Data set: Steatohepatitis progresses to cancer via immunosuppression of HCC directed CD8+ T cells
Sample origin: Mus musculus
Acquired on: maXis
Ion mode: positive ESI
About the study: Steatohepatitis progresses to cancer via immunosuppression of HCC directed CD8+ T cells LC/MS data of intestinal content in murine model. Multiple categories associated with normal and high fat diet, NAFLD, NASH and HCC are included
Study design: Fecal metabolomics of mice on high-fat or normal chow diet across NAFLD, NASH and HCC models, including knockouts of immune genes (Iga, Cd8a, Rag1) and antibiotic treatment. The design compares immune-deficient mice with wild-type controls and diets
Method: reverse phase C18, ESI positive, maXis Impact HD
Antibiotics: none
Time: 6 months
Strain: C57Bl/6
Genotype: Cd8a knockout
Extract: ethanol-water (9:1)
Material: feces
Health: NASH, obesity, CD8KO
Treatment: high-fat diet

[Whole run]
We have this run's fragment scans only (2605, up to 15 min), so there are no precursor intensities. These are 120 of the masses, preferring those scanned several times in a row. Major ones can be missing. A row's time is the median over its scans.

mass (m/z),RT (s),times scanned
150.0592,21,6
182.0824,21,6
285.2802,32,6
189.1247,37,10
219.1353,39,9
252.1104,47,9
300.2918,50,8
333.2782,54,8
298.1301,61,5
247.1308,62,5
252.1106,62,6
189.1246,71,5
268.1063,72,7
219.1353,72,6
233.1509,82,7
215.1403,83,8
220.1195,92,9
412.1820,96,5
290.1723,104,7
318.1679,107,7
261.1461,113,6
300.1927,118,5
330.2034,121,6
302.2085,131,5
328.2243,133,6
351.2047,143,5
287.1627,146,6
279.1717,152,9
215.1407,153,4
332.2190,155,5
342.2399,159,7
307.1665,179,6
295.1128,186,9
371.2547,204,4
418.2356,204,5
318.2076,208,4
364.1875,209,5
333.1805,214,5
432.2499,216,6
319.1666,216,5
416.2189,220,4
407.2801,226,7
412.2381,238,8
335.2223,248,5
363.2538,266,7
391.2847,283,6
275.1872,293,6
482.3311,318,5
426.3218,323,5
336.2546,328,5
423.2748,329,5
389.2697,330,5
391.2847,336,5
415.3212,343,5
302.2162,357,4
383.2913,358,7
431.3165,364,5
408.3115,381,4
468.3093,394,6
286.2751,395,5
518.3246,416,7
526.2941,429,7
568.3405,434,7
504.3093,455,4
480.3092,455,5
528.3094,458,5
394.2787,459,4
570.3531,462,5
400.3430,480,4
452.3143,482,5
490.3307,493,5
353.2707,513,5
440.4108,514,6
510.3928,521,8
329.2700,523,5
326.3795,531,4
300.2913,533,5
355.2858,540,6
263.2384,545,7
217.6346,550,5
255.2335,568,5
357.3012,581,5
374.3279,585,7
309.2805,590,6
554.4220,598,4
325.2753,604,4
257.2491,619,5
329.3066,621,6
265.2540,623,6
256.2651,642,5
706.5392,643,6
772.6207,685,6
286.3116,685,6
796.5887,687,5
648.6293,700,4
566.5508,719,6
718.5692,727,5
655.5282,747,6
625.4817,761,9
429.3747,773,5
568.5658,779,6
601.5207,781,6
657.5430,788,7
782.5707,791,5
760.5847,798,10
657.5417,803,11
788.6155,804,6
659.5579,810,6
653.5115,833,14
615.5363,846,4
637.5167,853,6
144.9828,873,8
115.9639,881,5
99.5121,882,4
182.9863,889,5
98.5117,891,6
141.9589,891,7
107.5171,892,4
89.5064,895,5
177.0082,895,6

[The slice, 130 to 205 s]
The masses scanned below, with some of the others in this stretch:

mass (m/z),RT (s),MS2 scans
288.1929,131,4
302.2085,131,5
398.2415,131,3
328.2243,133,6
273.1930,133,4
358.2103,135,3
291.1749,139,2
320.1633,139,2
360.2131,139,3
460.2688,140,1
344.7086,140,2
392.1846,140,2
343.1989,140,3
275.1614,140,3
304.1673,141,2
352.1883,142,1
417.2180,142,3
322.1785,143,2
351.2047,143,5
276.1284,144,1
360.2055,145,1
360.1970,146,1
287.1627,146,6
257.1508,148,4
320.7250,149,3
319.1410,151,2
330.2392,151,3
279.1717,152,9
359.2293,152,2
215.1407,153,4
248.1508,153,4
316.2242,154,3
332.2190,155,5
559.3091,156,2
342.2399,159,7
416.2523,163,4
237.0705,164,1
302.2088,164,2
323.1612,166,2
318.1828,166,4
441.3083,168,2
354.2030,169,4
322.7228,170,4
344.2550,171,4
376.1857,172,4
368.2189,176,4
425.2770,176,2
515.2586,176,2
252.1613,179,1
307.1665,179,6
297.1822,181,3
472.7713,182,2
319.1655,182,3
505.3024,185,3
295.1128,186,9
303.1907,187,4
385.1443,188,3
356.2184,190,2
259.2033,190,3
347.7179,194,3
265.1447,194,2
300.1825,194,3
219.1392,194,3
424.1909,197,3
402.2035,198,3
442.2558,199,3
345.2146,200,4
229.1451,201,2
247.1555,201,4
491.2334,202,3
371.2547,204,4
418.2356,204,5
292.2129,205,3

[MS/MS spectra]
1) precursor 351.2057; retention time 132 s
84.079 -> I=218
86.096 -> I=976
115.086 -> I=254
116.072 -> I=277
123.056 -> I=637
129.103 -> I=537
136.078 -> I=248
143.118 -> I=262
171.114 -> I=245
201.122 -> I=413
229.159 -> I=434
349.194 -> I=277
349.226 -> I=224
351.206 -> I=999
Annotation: Ion formula probably C17H27N4O4+. This scan alone may not settle the call.
Peak formulas, by exact mass:
- 84.079 C5H10N+
- 86.096 C5H12N+
- 115.086 C5H11N2O+
- 116.072 C5H10NO2+
- 123.056 C6H7N2O+
- 129.103 C6H13N2O+
- 143.118 C7H15N2O+
- 171.114 C8H15N2O2+
- 201.122 C9H17N2O3+
- 351.206 precursor

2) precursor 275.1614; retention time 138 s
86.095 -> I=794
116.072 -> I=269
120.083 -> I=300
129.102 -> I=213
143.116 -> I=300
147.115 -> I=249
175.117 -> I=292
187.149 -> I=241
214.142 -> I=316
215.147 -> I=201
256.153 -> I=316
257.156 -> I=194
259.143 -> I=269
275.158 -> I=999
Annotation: Precursor loses C6H10O4 to 129.102. Small ions: 116.072 C5H10NO2+, 86.095 C5H12N+. No formula scored well. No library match.

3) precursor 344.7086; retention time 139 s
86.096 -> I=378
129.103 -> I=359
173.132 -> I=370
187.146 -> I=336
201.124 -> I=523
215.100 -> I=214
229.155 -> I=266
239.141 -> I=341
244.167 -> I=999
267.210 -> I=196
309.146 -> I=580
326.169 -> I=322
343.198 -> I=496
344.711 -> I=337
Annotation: Small ions: 86.096 C5H12N+. No formula scored well. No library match.

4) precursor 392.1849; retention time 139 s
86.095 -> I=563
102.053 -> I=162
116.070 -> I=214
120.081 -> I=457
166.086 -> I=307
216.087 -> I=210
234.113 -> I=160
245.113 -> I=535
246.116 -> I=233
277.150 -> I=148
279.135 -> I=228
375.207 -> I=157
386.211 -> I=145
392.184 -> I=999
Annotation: Small ions: 116.070 C5H10NO2+. No formula scored well. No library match.

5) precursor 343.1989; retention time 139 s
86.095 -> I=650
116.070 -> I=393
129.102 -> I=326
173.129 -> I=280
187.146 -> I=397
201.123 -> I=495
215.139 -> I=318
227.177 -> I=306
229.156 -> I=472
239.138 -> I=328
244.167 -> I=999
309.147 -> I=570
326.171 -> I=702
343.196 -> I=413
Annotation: Likely formula C15H26N4O5 ([M+H]+, ion C15H27N4O5+). This scan alone may not settle the call.
Peak formulas, by exact mass:
- 86.095 C5H12N+
- 116.070 C5H10NO2+
- 129.102 C6H13N2O+
- 173.129 C8H17N2O2+
- 187.146 C9H19N2O2+
- 201.123 C9H17N2O3+
- 215.139 C10H19N2O3+
- 227.177 C12H23N2O2+
- 229.156 C11H21N2O3+
- 239.138 C12H19N2O3+
- 244.167 C11H22N3O3+ loss of C4H5NO2
- 326.171 C15H24N3O5+ loss of NH3
- 343.196 precursor

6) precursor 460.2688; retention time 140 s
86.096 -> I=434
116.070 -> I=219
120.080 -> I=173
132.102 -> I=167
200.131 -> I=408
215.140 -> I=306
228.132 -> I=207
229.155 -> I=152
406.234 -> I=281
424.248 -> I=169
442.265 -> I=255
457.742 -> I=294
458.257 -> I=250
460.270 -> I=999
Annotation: Precursor loses 2 H2O to 424.248. Small ions: 116.070 C5H10NO2+, 86.096 C5H12N+. No formula scored well. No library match.

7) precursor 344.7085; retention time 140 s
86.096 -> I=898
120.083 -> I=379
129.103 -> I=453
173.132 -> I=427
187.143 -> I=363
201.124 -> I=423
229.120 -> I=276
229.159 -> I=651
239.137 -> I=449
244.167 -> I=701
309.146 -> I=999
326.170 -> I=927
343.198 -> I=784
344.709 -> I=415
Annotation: Small ions: 86.096 C5H12N+. No formula scored well. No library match.

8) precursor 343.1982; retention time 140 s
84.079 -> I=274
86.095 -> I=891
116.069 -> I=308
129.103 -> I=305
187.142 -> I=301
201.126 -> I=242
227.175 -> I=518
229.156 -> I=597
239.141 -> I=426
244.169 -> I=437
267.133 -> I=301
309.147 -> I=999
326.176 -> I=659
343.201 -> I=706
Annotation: Likely formula C15H26N4O5 ([M+H]+, ion C15H27N4O5+). This scan alone may not settle the call.
Peak formulas, by exact mass:
- 86.095 C5H12N+
- 129.103 C6H13N2O+
- 227.175 C12H23N2O2+
- 229.156 C11H21N2O3+
- 239.141 C12H19N2O3+
- 267.133 C13H19N2O4+ loss of C2H8N2O
- 343.201 precursor

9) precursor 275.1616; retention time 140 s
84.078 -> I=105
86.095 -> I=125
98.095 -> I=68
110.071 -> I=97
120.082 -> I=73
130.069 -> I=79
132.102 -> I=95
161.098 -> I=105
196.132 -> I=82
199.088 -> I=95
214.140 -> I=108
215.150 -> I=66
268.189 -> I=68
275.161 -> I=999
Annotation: Ion formula probably C12H23N2O5+. Another ion of the same compound would help confirm this.

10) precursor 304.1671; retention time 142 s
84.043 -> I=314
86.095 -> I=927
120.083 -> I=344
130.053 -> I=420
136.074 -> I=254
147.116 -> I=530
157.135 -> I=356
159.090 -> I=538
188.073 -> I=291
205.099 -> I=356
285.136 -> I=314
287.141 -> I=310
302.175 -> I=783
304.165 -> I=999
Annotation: Tentatively Val-trp, CC(C)C(N)C(=O)NC(Cc1c[nH]c2ccccc12)C(=O)O or a related isomer (C16H21N3O3, [M+H]+). This scan alone may not settle the call.
Candidates for C16H21N3O3 [M+H]+, with the chance of each:
- Val-trp, CC(C)C(N)C(=O)NC(Cc1c[nH]c2ccccc12)C(=O)O 17%
- 2-(2-aminopentanoylamino)-3-(1H-indol-3-yl)propanoic acid, CCCC(N)C(=O)NC(Cc1c[nH]c2ccccc12)C(=O)O 14%
- tryptophylvaline, CC(C)C(NC(=O)C(N)Cc1c[nH]c2ccccc12)C(=O)O 6%
- not listed 63%
Peak formulas, by exact mass:
- 84.043 C4H6NO+
- 86.095 C5H12N+
- 147.116 C11H15+
- 157.135 C8H17N2O+
- 205.099 C11H13N2O2+ loss of C5H9NO
- 287.141 C16H19N2O3+ loss of NH3
- 304.165 precursor

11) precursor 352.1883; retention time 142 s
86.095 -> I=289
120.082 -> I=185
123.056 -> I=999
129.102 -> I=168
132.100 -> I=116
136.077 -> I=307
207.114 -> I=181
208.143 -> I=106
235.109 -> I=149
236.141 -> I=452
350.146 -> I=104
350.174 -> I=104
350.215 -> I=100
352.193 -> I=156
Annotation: Ion formula probably C17H26N3O5+.
Peak formulas, by exact mass:
- 120.082 C8H10N+
- 123.056 C6H7N2O+
- 129.102 C6H13N2O+
- 136.077 C8H10NO+
- 207.114 C11H15N2O2+
- 208.143 C11H18N3O+
- 235.109 C12H15N2O3+
- 236.141 C12H18N3O2+

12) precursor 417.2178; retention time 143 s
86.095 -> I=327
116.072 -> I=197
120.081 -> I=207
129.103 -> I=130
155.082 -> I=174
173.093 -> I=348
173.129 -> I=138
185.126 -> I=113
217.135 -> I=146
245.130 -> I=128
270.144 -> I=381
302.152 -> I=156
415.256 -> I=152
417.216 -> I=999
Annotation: Tentatively NC(Cc1ccccc1)C(=O)N1CCCC1C(=O)NCC(=O)N1CCCC1C(=O)O or a related isomer (C21H28N4O5, [M+H]+).
Peak formulas, by exact mass:
- 116.072 C5H10NO2+
- 120.081 C8H10N+
- 129.103 C6H13N2O+
- 155.082 C7H11N2O2+
- 173.093 C7H13N2O3+
- 173.129 C8H17N2O2+
- 217.135 C13H17N2O+
- 245.130 C14H17N2O2+
- 270.144 C12H20N3O4+
- 302.152 C16H20N3O3+
- 417.216 precursor

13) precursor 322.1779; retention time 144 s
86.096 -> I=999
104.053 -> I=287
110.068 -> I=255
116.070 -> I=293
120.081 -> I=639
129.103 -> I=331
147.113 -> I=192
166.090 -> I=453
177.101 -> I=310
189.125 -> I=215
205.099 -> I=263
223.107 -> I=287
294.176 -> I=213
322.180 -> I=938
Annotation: Ion formula probably C16H24N3O4+.
Candidates for C16H23N3O4 [M+H]+, with the chance of each:
- CC(C)CC(NC(N)=O)C(=O)NC(Cc1ccccc1)C(=O)O (in silico) 8%
- 2-[2-(carbamoylamino)hexanoylamino]-3-phenylpropanoic acid, CCCCC(NC(N)=O)C(=O)NC(Cc1ccccc1)C(=O)O 4%
- not listed 88%
Peak formulas, by exact mass:
- 86.096 C5H12N+
- 116.070 C5H10NO2+
- 120.081 C8H10N+
- 129.103 C6H13N2O+
- 147.113 C6H15N2O2+
- 177.101 C10H13N2O+
- 189.125 C8H17N2O3+
- 205.099 C11H13N2O2+
- 223.107 C11H15N2O3+ loss of C5H9NO
- 322.180 precursor

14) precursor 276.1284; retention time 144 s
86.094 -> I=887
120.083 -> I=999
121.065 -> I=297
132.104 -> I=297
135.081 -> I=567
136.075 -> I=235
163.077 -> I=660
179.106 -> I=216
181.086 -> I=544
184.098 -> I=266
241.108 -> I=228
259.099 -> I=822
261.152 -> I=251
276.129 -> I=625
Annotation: Ion formula probably C12H22NO4S+. This scan alone may not settle the call.
Peak formulas, by exact mass:
- 121.065 C8H9O+
- 135.081 C9H11O+
- 163.077 C10H11O2+
- 179.106 C11H15O2+
- 181.086 C10H13O3+
- 184.098 C9H14NO3+ loss of C3H8OS
- 259.099 C12H19O4S+ loss of NH3
- 276.129 precursor

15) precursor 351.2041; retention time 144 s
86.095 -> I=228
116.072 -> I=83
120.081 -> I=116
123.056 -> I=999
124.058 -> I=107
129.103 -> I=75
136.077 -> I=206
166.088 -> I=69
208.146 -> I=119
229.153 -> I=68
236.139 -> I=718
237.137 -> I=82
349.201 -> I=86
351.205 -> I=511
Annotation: Ion formula probably C17H27N4O4+.
Peak formulas, by exact mass:
- 86.095 C5H12N+
- 116.072 C5H10NO2+
- 120.081 C8H10N+
- 123.056 C6H7N2O+
- 129.103 C6H13N2O+
- 136.077 C8H10NO+
- 166.088 C9H12NO2+
- 236.139 C12H18N3O2+
- 351.205 precursor

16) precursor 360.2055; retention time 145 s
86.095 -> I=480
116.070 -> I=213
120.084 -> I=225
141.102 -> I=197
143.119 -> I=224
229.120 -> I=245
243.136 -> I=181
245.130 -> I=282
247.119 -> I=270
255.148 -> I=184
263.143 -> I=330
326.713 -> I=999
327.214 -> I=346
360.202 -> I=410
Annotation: Small ions: 116.070 C5H10NO2+. No formula scored well. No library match.

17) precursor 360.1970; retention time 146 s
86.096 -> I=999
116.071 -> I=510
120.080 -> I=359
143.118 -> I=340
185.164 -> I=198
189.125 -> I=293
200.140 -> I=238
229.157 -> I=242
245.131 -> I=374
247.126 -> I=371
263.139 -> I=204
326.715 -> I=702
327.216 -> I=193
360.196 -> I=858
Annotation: Ion formula probably C16H30N3O4S+. This spectrum alone may not be enough to confirm it.
Peak formulas, by exact mass:
- 86.096 C5H12N+
- 116.071 C5H10NO2+
- 120.080 C8H10N+
- 143.118 C7H15N2O+
- 185.164 C10H21N2O+
- 189.125 C8H17N2O3+
- 200.140 C9H18N3O2+
- 247.126 C14H19N2S+
- 263.139 C14H19N2O3+
- 360.196 precursor

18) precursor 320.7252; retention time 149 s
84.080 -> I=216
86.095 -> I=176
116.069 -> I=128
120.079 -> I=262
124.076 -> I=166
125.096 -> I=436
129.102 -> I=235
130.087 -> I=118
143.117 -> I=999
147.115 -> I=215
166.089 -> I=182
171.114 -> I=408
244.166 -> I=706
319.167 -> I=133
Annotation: Small ions: 86.095 C5H12N+, 84.080 C5H10N+. No formula scored well. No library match.

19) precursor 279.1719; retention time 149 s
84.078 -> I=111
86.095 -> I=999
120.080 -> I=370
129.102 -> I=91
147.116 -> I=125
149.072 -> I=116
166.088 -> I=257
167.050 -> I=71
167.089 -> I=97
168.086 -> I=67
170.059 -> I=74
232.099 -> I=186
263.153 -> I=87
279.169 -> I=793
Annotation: Likely formula C15H22N2O3 ([M+H]+, ion C15H23N2O3+).

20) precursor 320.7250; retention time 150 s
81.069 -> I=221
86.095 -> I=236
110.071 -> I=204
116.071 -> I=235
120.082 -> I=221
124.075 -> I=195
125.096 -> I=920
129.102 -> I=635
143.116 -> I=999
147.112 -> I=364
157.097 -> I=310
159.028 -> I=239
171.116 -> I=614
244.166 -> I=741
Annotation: Small ions: 120.082 C8H10N+, 116.071 C5H10NO2+, 86.095 C5H12N+. No formula scored well. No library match.

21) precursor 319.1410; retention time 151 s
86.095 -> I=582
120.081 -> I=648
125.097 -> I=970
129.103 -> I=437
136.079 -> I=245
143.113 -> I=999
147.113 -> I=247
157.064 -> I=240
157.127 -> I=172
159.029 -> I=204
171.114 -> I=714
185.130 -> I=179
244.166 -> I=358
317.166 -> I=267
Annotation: Small ions: 125.097 C8H13O+, 86.095 C5H12N+. No formula scored well. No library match.

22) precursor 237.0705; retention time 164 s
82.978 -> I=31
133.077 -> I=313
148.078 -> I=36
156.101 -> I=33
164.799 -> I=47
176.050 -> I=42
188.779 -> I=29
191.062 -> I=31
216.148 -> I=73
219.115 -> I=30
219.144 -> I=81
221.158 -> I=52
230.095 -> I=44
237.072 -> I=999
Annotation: No formula scored well. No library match.

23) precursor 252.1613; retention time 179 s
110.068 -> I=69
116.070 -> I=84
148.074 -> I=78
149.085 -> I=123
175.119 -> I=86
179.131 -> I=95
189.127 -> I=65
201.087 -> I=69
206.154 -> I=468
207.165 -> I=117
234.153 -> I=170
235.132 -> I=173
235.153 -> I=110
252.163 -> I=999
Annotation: Small ions: 116.070 C5H10NO2+. No formula scored well. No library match.

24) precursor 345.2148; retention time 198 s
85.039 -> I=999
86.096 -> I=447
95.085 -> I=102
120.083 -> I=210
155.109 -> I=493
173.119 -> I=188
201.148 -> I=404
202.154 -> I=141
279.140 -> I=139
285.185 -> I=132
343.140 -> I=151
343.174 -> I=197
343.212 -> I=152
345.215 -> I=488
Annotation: Small ions: 86.096 C5H12N+, 85.039 C3H5N2O+. No formula scored well. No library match.

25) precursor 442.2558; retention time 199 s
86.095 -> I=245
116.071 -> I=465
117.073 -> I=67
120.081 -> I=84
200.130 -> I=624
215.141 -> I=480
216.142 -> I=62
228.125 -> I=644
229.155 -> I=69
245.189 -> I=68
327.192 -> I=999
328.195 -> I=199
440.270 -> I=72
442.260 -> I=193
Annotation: Tentatively COC(=O)CCC(=O)NC(CC(C)C)C(=O)NC(C(=O)N1CCCC1C(=O)O)C(C)C or a related isomer (C21H35N3O7, [M+H]+).
Candidates for C21H35N3O7 [M+H]+, with the chance of each:
- COC(=O)CCC(=O)NC(CC(C)C)C(=O)NC(C(=O)N1CCCC1C(=O)O)C(C)C 11%
- CC(C)CC(NC(=O)CCCC(=O)O)C(=O)NC(C(=O)N1CCCC1C(=O)O)C(C)C (in silico) 3%
- not listed 86%
Peak formulas, by exact mass:
- 116.071 C5H10NO2+
- 120.081 C8H10N+
- 200.130 C10H18NO3+
- 215.141 C10H19N2O3+
- 228.125 C11H18NO4+
- 229.155 C11H21N2O3+
- 327.192 C16H27N2O5+
- 442.260 precursor

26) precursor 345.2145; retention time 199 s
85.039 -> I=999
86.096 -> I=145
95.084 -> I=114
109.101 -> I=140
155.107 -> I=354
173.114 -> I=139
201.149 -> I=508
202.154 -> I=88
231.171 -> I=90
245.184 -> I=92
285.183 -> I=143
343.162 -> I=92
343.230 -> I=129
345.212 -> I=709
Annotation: Small ions: 86.096 C5H12N+, 85.039 C3H5N2O+. Tentative formulas, best first: C15H29N4O5+ 0.08. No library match.

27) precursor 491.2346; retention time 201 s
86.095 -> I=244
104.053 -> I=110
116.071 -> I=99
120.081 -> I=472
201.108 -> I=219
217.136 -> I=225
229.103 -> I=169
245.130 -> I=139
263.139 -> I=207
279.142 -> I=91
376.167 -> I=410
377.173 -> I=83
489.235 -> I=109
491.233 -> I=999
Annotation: Likely formula C24H34N4O5S ([M+H]+, ion C24H35N4O5S+).
Candidates for C24H34N4O5S [M+H]+, with the chance of each:
- CSCCC(N)C(=O)N1CCCC1C(=O)NC(Cc1ccccc1)C(=O)N1CCCC1C(=O)O (in silico) 22%
- not listed 78%
Peak formulas, by exact mass:
- 86.095 C5H12N+
- 104.053 C4H10NS+
- 116.071 C5H10NO2+
- 120.081 C8H10N+
- 217.136 C10H21N2OS+
- 245.130 C14H17N2O2+
- 263.139 C14H19N2O3+
- 279.142 C16H23O2S+
- 491.233 precursor

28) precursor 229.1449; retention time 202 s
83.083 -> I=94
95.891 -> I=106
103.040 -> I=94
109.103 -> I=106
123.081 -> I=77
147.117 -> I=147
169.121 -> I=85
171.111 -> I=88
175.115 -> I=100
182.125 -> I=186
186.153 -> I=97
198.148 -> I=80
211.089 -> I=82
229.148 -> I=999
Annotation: Small ions: 109.103 C8H13+. No formula scored well. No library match.

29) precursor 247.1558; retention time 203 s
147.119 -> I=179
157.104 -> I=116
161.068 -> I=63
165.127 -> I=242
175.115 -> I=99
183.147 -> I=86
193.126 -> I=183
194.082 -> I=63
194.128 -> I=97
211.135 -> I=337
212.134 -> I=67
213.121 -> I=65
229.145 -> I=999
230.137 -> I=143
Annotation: Ion formula probably C12H23O5+. Another ion of the same compound would help confirm this.
Peak formulas, by exact mass:
- 165.127 C11H17O+
- 211.135 C12H19O3+ loss of 2 H2O
- 229.145 C12H21O4+ loss of H2O

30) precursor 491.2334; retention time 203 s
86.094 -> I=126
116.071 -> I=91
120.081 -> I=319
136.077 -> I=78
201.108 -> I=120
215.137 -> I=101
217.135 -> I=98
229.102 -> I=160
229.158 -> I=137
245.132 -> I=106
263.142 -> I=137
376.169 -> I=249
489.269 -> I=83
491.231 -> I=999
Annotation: Likely formula C24H34N4O5S ([M+H]+, ion C24H35N4O5S+). Likely class: Polypeptides.
Candidates for C24H34N4O5S [M+H]+, with the chance of each:
- CSCCC(N)C(=O)N1CCCC1C(=O)NC(Cc1ccccc1)C(=O)N1CCCC1C(=O)O (in silico) 22%
- not listed 78%
Peak formulas, by exact mass:
- 116.071 C5H10NO2+
- 120.081 C8H10N+
- 136.077 C8H10NO+
- 217.135 C13H17N2O+
- 491.231 precursor

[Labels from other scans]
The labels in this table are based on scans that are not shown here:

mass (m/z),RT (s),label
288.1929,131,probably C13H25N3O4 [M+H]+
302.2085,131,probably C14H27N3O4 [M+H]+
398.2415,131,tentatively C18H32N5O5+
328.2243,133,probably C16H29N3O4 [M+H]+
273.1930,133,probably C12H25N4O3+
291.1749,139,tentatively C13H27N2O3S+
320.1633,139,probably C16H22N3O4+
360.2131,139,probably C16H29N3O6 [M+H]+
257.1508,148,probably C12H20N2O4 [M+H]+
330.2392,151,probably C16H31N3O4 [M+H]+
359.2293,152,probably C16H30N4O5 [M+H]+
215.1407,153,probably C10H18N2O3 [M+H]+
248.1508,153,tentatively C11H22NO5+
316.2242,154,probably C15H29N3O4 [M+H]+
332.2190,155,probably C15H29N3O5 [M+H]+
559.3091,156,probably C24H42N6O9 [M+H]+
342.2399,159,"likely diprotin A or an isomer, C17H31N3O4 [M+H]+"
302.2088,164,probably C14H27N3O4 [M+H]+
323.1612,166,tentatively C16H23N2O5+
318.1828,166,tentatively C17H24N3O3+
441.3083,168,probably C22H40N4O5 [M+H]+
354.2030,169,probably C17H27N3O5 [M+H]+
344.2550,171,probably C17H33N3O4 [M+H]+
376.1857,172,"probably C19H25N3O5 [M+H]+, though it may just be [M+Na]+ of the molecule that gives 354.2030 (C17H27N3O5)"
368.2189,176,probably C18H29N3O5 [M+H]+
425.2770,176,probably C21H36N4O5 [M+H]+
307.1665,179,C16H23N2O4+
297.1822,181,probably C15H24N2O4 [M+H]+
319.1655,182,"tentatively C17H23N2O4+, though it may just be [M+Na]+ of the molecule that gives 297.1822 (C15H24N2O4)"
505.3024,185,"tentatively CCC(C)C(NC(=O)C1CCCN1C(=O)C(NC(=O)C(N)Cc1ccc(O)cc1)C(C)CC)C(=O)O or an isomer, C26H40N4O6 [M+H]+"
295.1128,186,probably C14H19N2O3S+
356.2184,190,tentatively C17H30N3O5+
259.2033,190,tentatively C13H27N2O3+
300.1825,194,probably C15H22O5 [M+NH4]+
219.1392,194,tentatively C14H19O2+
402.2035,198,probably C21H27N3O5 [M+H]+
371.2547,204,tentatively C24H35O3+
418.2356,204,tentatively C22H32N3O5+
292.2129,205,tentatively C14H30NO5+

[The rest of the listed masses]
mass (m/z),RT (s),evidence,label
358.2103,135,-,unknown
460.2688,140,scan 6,unknown
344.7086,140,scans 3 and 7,unknown
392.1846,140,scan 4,unknown
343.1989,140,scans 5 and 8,probably C15H26N4O5 [M+H]+
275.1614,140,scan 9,tentatively C12H23N2O5+
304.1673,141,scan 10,"tentatively Val-trp or an isomer, C16H21N3O3 [M+H]+"
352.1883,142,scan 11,tentatively C17H26N3O5+
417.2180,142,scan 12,"tentatively NC(Cc1ccccc1)C(=O)N1CCCC1C(=O)NCC(=O)N1CCCC1C(=O)O or an isomer, C21H28N4O5 [M+H]+"
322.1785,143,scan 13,tentatively C16H24N3O4+
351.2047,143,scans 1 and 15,tentatively C17H27N4O4+
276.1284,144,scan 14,tentatively C12H22NO4S+
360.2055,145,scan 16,unknown
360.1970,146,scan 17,tentatively C16H30N3O4S+
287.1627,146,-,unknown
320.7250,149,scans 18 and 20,unknown
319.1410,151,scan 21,unknown
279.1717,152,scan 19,probably C15H22N2O3 [M+H]+
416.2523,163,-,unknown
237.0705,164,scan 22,unknown
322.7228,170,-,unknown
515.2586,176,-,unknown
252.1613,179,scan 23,unknown
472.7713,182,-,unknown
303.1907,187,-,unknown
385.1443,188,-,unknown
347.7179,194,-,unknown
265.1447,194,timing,probably [M+H-H2O]+ of the molecule that gives 300.1825 (C15H22O5)
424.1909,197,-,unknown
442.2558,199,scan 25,"tentatively COC(=O)CCC(=O)NC(CC(C)C)C(=O)NC(C(=O)N1CCCC1C(=O)O)C(C)C or an isomer, C21H35N3O7 [M+H]+"
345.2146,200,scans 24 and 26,unknown
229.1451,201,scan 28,unknown
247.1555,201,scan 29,tentatively C12H23O5+
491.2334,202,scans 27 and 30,probably C24H34N4O5S [M+H]+

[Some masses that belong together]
- At 194 s, 2 masses probably come from one molecule, C15H22O5: 300.1825 [M+NH4]+ and 265.1447 [M+H-H2O]+.